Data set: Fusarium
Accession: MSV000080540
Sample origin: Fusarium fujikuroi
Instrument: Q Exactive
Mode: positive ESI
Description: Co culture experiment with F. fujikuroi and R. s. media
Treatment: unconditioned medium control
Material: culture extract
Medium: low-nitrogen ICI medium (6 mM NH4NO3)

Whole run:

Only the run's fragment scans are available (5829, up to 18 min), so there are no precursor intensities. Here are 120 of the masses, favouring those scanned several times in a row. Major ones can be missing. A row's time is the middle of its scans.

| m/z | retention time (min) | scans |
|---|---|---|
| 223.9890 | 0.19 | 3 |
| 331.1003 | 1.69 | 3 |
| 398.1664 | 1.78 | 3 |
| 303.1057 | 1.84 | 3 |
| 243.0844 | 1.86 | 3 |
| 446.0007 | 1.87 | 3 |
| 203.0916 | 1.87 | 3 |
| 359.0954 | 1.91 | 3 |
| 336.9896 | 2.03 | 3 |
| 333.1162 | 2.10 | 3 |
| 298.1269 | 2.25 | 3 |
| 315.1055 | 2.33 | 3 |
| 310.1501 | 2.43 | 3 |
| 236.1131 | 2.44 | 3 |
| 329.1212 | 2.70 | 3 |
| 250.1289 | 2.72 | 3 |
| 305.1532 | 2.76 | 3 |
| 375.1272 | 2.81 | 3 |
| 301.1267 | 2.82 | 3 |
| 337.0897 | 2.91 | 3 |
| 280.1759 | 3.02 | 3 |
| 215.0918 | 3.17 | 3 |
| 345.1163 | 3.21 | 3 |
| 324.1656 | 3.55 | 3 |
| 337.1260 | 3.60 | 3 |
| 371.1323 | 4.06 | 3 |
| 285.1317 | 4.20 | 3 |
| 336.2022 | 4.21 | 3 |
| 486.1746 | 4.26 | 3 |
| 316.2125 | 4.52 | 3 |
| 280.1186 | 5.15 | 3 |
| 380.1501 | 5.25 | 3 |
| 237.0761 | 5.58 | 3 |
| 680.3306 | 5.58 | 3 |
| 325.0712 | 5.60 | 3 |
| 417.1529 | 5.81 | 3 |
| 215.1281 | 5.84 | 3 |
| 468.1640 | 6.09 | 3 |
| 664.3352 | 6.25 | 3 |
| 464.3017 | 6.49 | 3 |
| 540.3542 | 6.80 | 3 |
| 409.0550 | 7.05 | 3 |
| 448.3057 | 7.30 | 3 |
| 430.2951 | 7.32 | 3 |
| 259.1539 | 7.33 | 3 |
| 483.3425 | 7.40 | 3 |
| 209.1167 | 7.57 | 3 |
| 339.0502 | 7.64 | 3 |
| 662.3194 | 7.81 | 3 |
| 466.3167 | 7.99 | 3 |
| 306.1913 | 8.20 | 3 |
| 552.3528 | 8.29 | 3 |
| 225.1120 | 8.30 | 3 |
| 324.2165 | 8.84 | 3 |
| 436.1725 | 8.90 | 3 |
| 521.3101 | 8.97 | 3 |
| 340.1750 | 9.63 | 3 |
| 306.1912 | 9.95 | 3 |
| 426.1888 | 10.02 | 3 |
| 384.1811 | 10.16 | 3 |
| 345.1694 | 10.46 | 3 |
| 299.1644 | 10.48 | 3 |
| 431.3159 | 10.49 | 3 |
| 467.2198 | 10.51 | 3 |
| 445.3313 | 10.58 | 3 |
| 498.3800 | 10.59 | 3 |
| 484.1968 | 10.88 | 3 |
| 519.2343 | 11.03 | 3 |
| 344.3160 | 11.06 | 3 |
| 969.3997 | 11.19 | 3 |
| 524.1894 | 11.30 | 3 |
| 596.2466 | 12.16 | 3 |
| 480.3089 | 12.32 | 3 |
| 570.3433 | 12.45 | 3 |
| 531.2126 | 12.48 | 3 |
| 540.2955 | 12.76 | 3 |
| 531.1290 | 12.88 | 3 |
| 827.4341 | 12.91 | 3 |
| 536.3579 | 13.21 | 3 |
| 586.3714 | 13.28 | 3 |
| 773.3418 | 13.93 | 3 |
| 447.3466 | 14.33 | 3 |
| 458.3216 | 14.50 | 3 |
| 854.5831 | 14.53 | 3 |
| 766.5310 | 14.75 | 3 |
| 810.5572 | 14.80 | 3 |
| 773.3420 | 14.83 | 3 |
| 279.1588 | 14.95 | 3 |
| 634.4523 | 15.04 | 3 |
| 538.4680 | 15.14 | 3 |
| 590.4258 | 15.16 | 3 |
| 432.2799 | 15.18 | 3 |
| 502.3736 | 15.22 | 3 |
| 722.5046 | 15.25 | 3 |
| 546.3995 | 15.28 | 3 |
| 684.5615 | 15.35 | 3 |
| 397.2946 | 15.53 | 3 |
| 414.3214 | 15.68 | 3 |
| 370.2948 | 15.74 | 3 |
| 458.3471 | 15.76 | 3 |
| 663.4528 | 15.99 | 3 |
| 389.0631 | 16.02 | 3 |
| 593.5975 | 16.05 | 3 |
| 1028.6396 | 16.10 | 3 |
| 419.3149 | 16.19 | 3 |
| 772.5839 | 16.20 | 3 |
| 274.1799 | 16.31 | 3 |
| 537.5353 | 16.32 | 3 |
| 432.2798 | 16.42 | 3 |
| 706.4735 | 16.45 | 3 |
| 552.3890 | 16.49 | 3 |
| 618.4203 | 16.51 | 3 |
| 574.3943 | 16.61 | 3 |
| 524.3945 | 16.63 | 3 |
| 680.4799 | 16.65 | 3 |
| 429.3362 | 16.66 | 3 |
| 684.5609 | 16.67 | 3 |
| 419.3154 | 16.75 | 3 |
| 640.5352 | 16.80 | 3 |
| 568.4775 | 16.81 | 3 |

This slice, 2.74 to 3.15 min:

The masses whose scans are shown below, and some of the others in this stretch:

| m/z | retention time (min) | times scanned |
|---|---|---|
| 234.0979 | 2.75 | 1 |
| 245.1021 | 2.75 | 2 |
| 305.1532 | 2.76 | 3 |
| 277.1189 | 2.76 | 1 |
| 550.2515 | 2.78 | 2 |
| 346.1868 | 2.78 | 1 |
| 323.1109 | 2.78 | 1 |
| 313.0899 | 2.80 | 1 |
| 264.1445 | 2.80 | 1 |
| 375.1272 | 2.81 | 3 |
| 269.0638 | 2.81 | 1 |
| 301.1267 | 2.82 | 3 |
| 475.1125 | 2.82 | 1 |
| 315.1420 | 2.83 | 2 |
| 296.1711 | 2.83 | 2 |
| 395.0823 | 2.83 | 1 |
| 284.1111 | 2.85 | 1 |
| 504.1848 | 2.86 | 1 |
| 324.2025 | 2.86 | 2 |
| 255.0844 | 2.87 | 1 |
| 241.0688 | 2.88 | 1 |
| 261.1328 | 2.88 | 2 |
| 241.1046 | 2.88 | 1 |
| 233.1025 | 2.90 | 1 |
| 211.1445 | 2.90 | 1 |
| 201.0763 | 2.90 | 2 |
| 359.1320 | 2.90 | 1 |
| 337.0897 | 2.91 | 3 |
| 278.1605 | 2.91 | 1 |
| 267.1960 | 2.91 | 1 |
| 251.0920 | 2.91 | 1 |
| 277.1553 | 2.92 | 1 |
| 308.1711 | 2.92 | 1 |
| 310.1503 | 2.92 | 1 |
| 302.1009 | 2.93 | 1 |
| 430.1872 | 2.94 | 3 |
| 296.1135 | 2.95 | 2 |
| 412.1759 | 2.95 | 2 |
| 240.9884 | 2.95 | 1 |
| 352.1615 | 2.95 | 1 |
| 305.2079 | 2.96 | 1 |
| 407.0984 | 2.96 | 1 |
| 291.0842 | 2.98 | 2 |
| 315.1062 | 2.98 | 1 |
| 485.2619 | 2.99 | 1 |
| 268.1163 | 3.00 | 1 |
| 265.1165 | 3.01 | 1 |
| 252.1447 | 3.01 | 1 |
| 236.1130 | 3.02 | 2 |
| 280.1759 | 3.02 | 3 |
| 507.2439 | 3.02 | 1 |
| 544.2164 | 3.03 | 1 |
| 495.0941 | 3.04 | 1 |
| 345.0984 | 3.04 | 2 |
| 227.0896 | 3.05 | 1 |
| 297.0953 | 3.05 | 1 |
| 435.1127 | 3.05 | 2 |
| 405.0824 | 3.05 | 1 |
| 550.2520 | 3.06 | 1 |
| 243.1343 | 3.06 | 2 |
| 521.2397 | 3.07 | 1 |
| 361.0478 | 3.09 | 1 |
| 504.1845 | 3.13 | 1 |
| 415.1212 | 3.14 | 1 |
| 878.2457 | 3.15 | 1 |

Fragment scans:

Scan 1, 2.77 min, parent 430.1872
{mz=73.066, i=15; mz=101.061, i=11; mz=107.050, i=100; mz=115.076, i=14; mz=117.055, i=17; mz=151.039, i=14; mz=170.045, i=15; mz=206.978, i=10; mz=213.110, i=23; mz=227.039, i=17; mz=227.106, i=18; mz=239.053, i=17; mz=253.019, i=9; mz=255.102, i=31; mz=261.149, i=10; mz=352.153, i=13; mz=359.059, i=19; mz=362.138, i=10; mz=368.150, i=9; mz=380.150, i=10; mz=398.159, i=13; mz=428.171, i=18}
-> Reads as metal adduct ion. Estimated probability 0.55.

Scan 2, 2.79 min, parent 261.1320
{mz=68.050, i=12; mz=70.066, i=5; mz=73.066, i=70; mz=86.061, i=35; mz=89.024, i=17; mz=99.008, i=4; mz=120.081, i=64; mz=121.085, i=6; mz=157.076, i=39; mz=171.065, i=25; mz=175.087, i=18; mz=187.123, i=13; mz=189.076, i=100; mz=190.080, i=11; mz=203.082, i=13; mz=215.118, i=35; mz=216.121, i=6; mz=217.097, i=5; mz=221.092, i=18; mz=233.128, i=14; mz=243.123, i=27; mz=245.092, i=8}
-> Losses from the precursor: H2O to 243.123. By mass alone: 120.081 C8H10N+, 86.061 C4H8NO+, 73.066 C4H9O+, 68.050 C4H6N+. Commonly read as 120.081 (phenylalanine immonium), though other structures fit.

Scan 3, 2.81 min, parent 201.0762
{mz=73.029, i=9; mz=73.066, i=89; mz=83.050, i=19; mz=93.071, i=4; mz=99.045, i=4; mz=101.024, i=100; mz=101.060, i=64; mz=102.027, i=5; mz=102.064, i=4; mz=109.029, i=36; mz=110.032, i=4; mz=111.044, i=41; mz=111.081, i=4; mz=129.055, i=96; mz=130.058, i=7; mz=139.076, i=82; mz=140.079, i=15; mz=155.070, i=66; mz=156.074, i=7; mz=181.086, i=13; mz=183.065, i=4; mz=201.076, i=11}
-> Tentative composition C9H13O5+. Estimated probability 0.82.
Assigned peaks:
73.029: C3H5O2+
73.066: C4H9O+
83.050: C5H7O+
93.071: C7H9+
101.024: C4H5O3+
101.060: C5H9O2+
109.029: C6H5O2+ (C3H8O3 lost)
111.044: C6H7O2+ (C3H6O3 lost)
111.081: C7H11O+ (C2H2O4 lost)
129.055: C6H9O3+ (C3H4O2 lost)
139.076: C8H11O2+ (CH2O3 lost)
155.070: C8H11O3+ (CH2O2 lost)
201.076: C9H13O5+ precursor

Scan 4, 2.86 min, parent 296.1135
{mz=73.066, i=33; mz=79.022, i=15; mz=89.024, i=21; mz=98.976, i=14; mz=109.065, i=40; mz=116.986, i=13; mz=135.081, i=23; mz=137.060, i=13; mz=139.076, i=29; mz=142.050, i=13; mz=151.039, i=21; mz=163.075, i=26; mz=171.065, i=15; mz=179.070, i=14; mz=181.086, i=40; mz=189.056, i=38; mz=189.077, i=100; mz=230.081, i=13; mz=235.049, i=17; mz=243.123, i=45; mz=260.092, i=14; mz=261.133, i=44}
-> Tentative composition C14H18NO6+. A better scan would help confirm this. Estimated probability 0.76.
Assigned peaks:
73.066: C4H9O+
89.024: C3H5O3+
109.065: C7H9O+
135.081: C9H11O+
137.060: C8H9O2+
139.076: C8H11O2+
142.050: C6H8NO3+
151.039: C8H7O3+
163.075: C10H11O2+
171.065: C8H11O4+
179.070: C10H11O3+
181.086: C10H13O3+
189.056: C11H9O3+
189.077: C8H13O5+
230.081: C13H12NO3+
235.049: C11H9NO5+•
260.092: C14H14NO4+ (2 H2O lost)

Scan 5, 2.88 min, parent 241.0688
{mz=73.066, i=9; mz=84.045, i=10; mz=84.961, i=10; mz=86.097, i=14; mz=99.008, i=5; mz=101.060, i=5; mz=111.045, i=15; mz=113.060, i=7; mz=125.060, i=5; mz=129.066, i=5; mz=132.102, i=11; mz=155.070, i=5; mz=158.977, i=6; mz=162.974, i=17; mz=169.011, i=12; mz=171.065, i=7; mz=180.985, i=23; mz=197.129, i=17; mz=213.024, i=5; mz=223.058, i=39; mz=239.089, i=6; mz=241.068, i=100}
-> Losses from the precursor: H2O to 223.058. By mass alone: 129.066 C5H9N2O2+, 125.060 C7H9O2+, 113.060 C6H9O2+, 111.045 C6H7O2+, 101.060 C5H9O2+, 99.008 C4H3O3+, 84.045 C4H6NO+, 73.066 C4H9O+. Commonly read as 84.045 (glutamate or glutamine fragment), though other structures fit.

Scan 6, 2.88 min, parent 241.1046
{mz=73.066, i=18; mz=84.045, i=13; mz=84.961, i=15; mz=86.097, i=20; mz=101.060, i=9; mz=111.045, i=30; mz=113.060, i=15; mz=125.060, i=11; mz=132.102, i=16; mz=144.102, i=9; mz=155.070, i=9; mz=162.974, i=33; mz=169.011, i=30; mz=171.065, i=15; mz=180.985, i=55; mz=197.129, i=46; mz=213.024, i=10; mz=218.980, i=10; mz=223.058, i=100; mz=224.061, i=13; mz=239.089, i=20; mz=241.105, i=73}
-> By mass alone: 113.060 C6H9O2+, 101.060 C5H9O2+, 73.066 C4H9O+.

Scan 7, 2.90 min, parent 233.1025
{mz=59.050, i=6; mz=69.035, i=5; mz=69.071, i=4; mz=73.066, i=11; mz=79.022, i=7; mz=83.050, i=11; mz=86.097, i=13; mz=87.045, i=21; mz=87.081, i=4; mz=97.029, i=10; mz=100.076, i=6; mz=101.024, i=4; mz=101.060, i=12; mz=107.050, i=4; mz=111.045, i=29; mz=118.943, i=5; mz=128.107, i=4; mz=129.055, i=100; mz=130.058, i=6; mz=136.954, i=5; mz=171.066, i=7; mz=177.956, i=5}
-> Losses from the precursor: C5H8O4 to 101.060, C6H10O4 to 87.045. By mass alone: 129.055 C6H9O3+, 111.045 C6H7O2+, 101.060 C5H9O2+, 100.076 C5H10NO+, 97.029 C5H5O2+, 87.045 C4H7O2+, 86.097 C5H12N+, 83.050 C5H7O+, 73.066 C4H9O+, 69.035 C4H5O+.

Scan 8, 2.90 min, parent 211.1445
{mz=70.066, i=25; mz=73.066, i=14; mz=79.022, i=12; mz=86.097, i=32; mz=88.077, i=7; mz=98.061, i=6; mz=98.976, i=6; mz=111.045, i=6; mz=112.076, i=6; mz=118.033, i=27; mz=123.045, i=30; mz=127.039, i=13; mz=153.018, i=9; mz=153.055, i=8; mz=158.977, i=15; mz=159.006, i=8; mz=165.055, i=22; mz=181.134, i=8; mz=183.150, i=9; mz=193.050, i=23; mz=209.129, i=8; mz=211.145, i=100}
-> Tentative composition C11H19N2O2+. Estimated probability 0.58.
Assigned peaks:
70.066: C4H8N+
73.066: C4H9O+
86.097: C5H12N+
88.077: C4H10NO+
98.061: C5H8NO+
111.045: C6H7O2+
112.076: C6H10NO+ (C5H9NO lost)
123.045: C7H7O2+ (C4H12N2 lost)
181.134: C10H17N2O+ (CH2O lost)
183.150: C10H19N2O+ (CO lost)
211.145: C11H19N2O2+ precursor

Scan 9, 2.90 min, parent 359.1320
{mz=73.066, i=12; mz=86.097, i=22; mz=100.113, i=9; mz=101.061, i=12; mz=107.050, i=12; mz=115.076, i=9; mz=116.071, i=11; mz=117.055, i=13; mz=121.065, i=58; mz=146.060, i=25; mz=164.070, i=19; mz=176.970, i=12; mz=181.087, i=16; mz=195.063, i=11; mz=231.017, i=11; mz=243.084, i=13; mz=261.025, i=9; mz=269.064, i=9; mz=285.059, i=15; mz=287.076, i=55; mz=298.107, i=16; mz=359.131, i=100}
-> Reads as metal adduct ion. Estimated probability 0.53.

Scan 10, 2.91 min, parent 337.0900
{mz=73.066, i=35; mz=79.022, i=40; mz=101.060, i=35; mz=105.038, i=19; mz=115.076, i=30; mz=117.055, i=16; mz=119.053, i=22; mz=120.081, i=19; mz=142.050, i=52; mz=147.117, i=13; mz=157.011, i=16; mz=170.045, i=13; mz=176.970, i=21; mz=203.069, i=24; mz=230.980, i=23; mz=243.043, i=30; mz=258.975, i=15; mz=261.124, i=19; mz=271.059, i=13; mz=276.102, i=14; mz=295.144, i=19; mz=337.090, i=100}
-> By mass alone: 147.117 C11H15+, 142.050 C6H8NO3+, 120.081 C8H10N+, 117.055 C5H9O3+, 115.076 C6H11O2+, 101.060 C5H9O2+. Commonly read as 120.081 (phenylalanine immonium), though other structures fit.

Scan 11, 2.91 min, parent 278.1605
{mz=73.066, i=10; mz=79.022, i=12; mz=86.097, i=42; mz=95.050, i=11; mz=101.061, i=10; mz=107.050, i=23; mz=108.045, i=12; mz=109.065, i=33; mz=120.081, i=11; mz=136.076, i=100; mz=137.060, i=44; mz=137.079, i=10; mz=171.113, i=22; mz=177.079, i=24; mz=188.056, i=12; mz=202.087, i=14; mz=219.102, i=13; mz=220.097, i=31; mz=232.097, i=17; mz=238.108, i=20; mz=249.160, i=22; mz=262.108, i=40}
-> Tentative composition C12H24NO6+. Another ion of the same compound would help confirm this. Estimated probability 0.62.
Assigned peaks:
73.066: C4H9O+
86.097: C5H12N+
95.050: C6H7O+
101.061: C5H9O2+
107.050: C7H7O+
108.045: C6H6NO+
109.065: C7H9O+
120.081: C8H10N+
136.076: C8H10NO+
137.060: C8H9O2+
177.079: C10H11NO2+•

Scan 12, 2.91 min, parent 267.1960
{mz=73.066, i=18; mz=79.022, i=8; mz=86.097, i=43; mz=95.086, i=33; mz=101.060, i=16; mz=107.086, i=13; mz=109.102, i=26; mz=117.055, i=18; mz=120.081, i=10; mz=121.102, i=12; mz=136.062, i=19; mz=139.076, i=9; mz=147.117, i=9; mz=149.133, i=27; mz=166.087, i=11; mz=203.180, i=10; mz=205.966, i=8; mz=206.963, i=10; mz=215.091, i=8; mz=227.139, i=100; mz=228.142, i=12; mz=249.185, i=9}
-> By mass alone: 149.133 C11H17+, 147.117 C11H15+, 121.102 C9H13+, 117.055 C5H9O3+, 109.102 C8H13+, 107.086 C8H11+, 101.060 C5H9O2+, 95.086 C7H11+, 86.097 C5H12N+. Commonly read as 86.097 (leucine or isoleucine immonium), though other structures fit.

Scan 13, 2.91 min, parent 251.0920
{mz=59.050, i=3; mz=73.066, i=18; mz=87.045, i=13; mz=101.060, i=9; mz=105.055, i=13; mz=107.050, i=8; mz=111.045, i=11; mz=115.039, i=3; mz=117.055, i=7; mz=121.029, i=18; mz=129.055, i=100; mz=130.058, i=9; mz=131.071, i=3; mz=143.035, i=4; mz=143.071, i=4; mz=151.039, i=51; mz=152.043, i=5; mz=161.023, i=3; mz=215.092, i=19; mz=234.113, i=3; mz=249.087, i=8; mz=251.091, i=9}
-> Tentative formulas, best first: C13H15O5+ 0.64. If right, neutral C13H14O5, [M+H]+. Under C13H15O5+: fragments: 151.039 C8H7O3+, 143.071 C7H11O3+, 129.055 C6H9O3+, 121.029 C7H5O2+, 117.055 C5H9O3+, 111.045 C6H7O2+, 107.050 C7H7O+, 105.055 C4H9O3+, 101.060 C5H9O2+, 87.045 C4H7O2+, 73.066 C4H9O+.

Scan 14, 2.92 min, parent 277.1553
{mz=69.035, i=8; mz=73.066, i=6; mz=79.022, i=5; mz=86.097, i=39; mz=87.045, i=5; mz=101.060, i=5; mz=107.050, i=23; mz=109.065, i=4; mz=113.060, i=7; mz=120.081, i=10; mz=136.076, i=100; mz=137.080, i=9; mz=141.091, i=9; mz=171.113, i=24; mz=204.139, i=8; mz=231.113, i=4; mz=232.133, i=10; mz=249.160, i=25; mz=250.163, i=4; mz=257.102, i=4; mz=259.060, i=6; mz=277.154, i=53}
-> C15H20N2O3, [M+H]+: Cyclo(Tyr-Leu) or an isomer (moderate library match). CC(C)CC1NC(=O)C(Cc2ccc(O)cc2)NC1=O.
Assigned peaks:
86.097: C5H12N+
107.050: C7H7O+
136.076: C8H10NO+
171.113: C8H15N2O2+
232.133: C14H18NO2+ (CH3NO lost)
249.160: C14H21N2O2+ (CO lost)
277.154: C15H21N2O3+ precursor

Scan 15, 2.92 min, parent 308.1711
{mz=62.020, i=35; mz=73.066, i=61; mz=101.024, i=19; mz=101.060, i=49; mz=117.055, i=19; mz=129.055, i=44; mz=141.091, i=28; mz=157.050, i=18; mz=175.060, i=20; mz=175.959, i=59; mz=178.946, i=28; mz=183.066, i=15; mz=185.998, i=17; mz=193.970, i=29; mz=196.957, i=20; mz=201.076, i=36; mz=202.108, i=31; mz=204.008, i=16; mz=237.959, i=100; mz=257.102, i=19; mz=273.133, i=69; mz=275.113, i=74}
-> By mass alone: 129.055 C6H9O3+, 117.055 C5H9O3+, 101.060 C5H9O2+, 101.024 C4H5O3+, 73.066 C4H9O+.

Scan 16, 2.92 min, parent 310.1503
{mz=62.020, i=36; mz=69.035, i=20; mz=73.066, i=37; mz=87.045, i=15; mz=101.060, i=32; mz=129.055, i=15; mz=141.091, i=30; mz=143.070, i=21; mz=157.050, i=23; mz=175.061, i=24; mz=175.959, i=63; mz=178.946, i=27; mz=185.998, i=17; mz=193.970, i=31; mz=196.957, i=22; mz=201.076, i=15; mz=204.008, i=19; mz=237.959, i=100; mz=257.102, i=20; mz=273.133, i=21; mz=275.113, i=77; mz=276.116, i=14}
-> By mass alone: 129.055 C6H9O3+, 101.060 C5H9O2+, 87.045 C4H7O2+, 73.066 C4H9O+, 69.035 C4H5O+.

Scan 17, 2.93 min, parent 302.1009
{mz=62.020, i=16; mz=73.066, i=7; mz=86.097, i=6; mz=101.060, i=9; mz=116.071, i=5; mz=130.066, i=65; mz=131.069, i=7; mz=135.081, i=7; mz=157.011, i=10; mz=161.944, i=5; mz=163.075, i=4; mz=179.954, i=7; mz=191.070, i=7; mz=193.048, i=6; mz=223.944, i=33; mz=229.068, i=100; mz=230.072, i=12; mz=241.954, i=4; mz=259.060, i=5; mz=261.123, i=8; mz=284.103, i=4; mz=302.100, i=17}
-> By mass alone: 135.081 C9H11O+, 130.066 C9H8N+, 101.060 C5H9O2+, 86.097 C5H12N+, 73.066 C4H9O+. Commonly read as 130.066 (indole methylene), though other structures fit.

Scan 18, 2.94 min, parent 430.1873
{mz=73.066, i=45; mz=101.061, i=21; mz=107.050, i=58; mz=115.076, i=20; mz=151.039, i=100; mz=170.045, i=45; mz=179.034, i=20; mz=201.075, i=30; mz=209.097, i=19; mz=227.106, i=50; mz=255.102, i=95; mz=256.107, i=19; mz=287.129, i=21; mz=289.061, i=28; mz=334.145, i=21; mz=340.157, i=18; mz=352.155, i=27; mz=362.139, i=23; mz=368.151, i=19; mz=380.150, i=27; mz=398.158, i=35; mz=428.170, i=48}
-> Reads as metal adduct ion. Estimated probability 0.55.

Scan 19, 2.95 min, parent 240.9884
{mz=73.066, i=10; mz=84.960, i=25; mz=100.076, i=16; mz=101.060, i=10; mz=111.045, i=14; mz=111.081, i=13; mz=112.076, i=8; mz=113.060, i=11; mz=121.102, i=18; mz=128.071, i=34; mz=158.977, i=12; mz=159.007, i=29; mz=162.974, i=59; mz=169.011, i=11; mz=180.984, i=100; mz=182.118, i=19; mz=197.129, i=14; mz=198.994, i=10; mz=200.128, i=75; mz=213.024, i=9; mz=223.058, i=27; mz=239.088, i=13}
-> Not annotated.

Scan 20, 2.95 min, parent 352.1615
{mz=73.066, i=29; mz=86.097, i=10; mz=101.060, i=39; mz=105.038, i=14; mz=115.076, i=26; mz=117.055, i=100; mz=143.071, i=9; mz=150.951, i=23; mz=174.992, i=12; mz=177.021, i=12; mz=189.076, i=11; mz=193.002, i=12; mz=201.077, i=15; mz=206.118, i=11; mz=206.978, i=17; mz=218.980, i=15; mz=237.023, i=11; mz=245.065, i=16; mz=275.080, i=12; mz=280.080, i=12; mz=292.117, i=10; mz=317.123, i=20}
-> By mass alone: 143.071 C7H11O3+, 117.055 C5H9O3+, 115.076 C6H11O2+, 101.060 C5H9O2+, 86.097 C5H12N+, 73.066 C4H9O+.

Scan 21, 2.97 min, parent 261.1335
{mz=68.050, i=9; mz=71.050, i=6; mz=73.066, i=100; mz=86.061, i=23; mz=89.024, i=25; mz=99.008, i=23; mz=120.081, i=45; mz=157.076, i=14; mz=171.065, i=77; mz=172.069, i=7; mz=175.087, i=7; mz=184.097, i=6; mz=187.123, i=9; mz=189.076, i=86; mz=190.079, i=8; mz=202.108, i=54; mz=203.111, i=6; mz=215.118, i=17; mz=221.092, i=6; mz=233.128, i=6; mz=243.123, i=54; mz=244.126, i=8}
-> Losses from the precursor: H2O to 243.123. By mass alone: 157.076 C10H9N2+, 120.081 C8H10N+, 99.008 C4H3O3+, 89.024 C3H5O3+, 86.061 C4H8NO+, 73.066 C4H9O+, 71.050 C4H7O+, 68.050 C4H6N+. Commonly read as 120.081 (phenylalanine immonium), though other structures fit.

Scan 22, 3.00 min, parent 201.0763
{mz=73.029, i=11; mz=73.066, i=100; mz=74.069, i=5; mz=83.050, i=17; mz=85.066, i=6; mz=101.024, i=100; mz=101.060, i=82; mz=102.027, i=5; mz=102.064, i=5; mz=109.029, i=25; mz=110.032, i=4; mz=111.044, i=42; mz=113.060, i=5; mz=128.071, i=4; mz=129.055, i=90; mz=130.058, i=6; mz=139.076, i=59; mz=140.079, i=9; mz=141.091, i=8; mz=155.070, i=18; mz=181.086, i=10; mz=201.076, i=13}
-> Tentative composition C9H13O5+. Estimated probability 0.82.
Assigned peaks:
73.029: C3H5O2+
73.066: C4H9O+
83.050: C5H7O+
85.066: C5H9O+
101.024: C4H5O3+
101.060: C5H9O2+
109.029: C6H5O2+ (C3H8O3 lost)
111.044: C6H7O2+ (C3H6O3 lost)
113.060: C6H9O2+ (C3H4O3 lost)
129.055: C6H9O3+ (C3H4O2 lost)
139.076: C8H11O2+ (CH2O3 lost)
155.070: C8H11O3+ (CH2O2 lost)
201.076: C9H13O5+ precursor

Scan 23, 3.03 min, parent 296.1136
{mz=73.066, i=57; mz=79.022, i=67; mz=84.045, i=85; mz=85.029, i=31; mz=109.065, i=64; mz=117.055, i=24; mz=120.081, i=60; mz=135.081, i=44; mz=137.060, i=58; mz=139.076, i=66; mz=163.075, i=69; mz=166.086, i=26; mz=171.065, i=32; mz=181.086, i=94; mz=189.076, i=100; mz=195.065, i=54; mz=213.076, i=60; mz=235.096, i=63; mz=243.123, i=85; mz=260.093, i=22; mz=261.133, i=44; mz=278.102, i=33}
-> Ion C14H18NO6+, likely [M+H]+ of C14H17NO6; structure open. Estimated probability 0.70.
Assigned peaks:
73.066: C4H9O+
84.045: C4H6NO+
85.029: C4H5O2+
109.065: C7H9O+
117.055: C5H9O3+
120.081: C8H10N+
135.081: C9H11O+
137.060: C8H9O2+
139.076: C8H11O2+
163.075: C10H11O2+
166.086: C9H12NO2+
171.065: C8H11O4+
181.086: C10H13O3+
189.076: C8H13O5+
195.065: C10H11O4+
213.076: C10H13O5+ (C4H5NO lost)
235.096: C13H15O4+ (CH3NO2 lost)
260.093: C14H14NO4+ (2 H2O lost)
278.102: C14H16NO5+ (H2O lost)

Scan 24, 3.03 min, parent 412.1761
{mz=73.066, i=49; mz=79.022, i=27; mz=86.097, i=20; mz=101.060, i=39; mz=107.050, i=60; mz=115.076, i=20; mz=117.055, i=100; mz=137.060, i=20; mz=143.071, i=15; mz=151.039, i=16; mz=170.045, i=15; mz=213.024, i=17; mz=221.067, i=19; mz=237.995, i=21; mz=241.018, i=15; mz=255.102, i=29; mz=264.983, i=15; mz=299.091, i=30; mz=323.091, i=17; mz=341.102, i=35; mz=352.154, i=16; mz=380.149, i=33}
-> By mass alone: 117.055 C5H9O3+, 115.076 C6H11O2+, 107.050 C7H7O+, 101.060 C5H9O2+, 86.097 C5H12N+. Commonly read as 86.097 (leucine or isoleucine immonium), though other structures fit. Tentative formulas, best first: C23H26NO6+ 0.47.

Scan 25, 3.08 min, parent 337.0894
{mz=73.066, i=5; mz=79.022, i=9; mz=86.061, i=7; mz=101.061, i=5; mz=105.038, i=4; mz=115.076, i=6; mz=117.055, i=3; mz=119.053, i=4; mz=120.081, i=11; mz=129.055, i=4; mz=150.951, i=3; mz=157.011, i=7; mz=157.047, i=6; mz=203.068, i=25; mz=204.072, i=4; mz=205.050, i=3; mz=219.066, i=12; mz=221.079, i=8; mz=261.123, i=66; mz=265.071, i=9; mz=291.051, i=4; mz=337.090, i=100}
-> By mass alone: 129.055 C6H9O3+, 120.081 C8H10N+, 117.055 C5H9O3+, 115.076 C6H11O2+, 101.061 C5H9O2+, 86.061 C4H8NO+, 73.066 C4H9O+. Commonly read as 120.081 (phenylalanine immonium), though other structures fit.

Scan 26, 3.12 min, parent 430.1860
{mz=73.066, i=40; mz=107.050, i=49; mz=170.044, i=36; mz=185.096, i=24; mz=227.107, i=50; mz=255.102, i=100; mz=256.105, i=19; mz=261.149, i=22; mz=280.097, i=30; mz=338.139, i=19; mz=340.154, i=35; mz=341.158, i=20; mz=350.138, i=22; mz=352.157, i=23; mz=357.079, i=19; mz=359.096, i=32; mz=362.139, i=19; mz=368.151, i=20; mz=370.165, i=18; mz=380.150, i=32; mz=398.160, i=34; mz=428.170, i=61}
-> Ion C23H28NO7+, likely [M+H]+ of C23H27NO7; structure open. Estimated probability 0.80.
Assigned peaks:
73.066: C4H9O+
107.050: C7H7O+
170.044: C7H8NO4+
185.096: C13H13O+
227.107: C15H15O2+
255.102: C16H15O3+
261.149: C16H21O3+
280.097: C17H14NO3+
338.139: C20H20NO4+ (C3H8O3 lost)
340.154: C20H22NO4+ (C3H6O3 lost)
350.138: C21H20NO4+
352.157: C21H22NO4+ (C2H6O3 lost)
362.139: C22H20NO4+
368.151: C21H22NO5+ (C2H6O2 lost)
370.165: C21H24NO5+ (C2H4O2 lost)
380.150: C22H22NO5+
398.160: C22H24NO6+ (CH4O lost)

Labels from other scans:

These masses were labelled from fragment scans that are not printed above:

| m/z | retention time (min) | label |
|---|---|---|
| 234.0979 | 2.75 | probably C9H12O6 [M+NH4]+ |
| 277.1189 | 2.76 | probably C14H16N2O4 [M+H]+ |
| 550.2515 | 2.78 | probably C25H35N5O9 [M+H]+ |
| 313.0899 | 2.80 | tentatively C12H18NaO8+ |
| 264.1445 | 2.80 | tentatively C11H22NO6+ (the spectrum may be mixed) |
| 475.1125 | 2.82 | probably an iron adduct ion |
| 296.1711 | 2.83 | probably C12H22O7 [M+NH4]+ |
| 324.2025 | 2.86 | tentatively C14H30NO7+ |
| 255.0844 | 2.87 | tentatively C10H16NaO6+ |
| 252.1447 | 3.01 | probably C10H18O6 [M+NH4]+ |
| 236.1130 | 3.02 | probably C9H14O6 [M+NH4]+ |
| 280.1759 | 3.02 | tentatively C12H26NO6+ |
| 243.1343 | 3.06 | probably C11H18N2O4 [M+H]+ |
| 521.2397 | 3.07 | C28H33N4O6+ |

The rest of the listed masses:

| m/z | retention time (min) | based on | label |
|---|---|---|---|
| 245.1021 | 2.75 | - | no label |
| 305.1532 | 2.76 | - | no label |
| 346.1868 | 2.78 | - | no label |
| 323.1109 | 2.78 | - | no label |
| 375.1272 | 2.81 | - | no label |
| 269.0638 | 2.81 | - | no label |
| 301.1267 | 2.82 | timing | probably [M+Na]+ of the molecule that gives 296.1711 (C12H22O7) |
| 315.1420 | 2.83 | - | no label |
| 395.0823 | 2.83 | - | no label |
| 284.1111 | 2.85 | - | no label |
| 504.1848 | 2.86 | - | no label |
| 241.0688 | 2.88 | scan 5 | no label |
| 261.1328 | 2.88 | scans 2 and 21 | no label |
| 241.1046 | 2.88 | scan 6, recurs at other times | no label (perhaps background, or a peak's tail) |
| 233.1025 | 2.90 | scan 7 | no label |
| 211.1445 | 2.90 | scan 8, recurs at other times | tentatively C11H19N2O2+ (perhaps background, or a peak's tail) |
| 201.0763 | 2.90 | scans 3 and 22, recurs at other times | tentatively C9H13O5+ (perhaps background, or a peak's tail) |
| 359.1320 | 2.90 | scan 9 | probably a metal adduct ion |
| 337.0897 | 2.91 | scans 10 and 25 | no label |
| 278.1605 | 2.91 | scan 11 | tentatively C12H24NO6+ |
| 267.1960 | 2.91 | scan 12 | no label |
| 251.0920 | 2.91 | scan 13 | no label |
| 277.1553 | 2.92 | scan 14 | tentatively Cyclo(Tyr-Leu) or an isomer, C15H20N2O3 [M+H]+ |
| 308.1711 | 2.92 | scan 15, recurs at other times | no label (perhaps background, or a peak's tail) |
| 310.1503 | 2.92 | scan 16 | no label |
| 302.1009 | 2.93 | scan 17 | no label |
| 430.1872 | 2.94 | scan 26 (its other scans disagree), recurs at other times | probably C23H27NO7 [M+H]+ (perhaps background, or a peak's tail) |
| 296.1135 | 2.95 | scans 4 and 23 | probably C14H17NO6 [M+H]+ |
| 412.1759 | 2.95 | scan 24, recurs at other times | no label (perhaps background, or a peak's tail) |
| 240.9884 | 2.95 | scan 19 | no label |
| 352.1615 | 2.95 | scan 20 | no label |
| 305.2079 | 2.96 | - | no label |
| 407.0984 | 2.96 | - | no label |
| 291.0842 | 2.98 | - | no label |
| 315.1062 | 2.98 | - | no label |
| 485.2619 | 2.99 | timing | probably [2M+H]+ of the molecule that gives 243.1343 (C11H18N2O4) |
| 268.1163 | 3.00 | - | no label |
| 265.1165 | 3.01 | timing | probably [M+Na]+ of the molecule that gives 243.1343 (C11H18N2O4) |
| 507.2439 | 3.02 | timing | probably [2M+Na]+ of the molecule that gives 243.1343 (C11H18N2O4) |
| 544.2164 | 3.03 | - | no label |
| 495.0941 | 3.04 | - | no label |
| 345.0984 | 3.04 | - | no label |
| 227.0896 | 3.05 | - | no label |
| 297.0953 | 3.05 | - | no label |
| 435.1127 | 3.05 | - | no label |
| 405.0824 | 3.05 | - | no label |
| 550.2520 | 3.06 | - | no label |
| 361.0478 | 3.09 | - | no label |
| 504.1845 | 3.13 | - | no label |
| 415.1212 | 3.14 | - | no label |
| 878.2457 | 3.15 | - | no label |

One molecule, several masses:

- At 2.83 min, 2 masses probably come from one molecule, C12H22O7: 296.1711 [M+NH4]+ and 301.1267 [M+Na]+.
- At 3.06 min, 4 masses probably come from one molecule, C11H18N2O4: 243.1343 [M+H]+, 265.1165 [M+Na]+, 485.2619 [2M+H]+ and 507.2439 [2M+Na]+.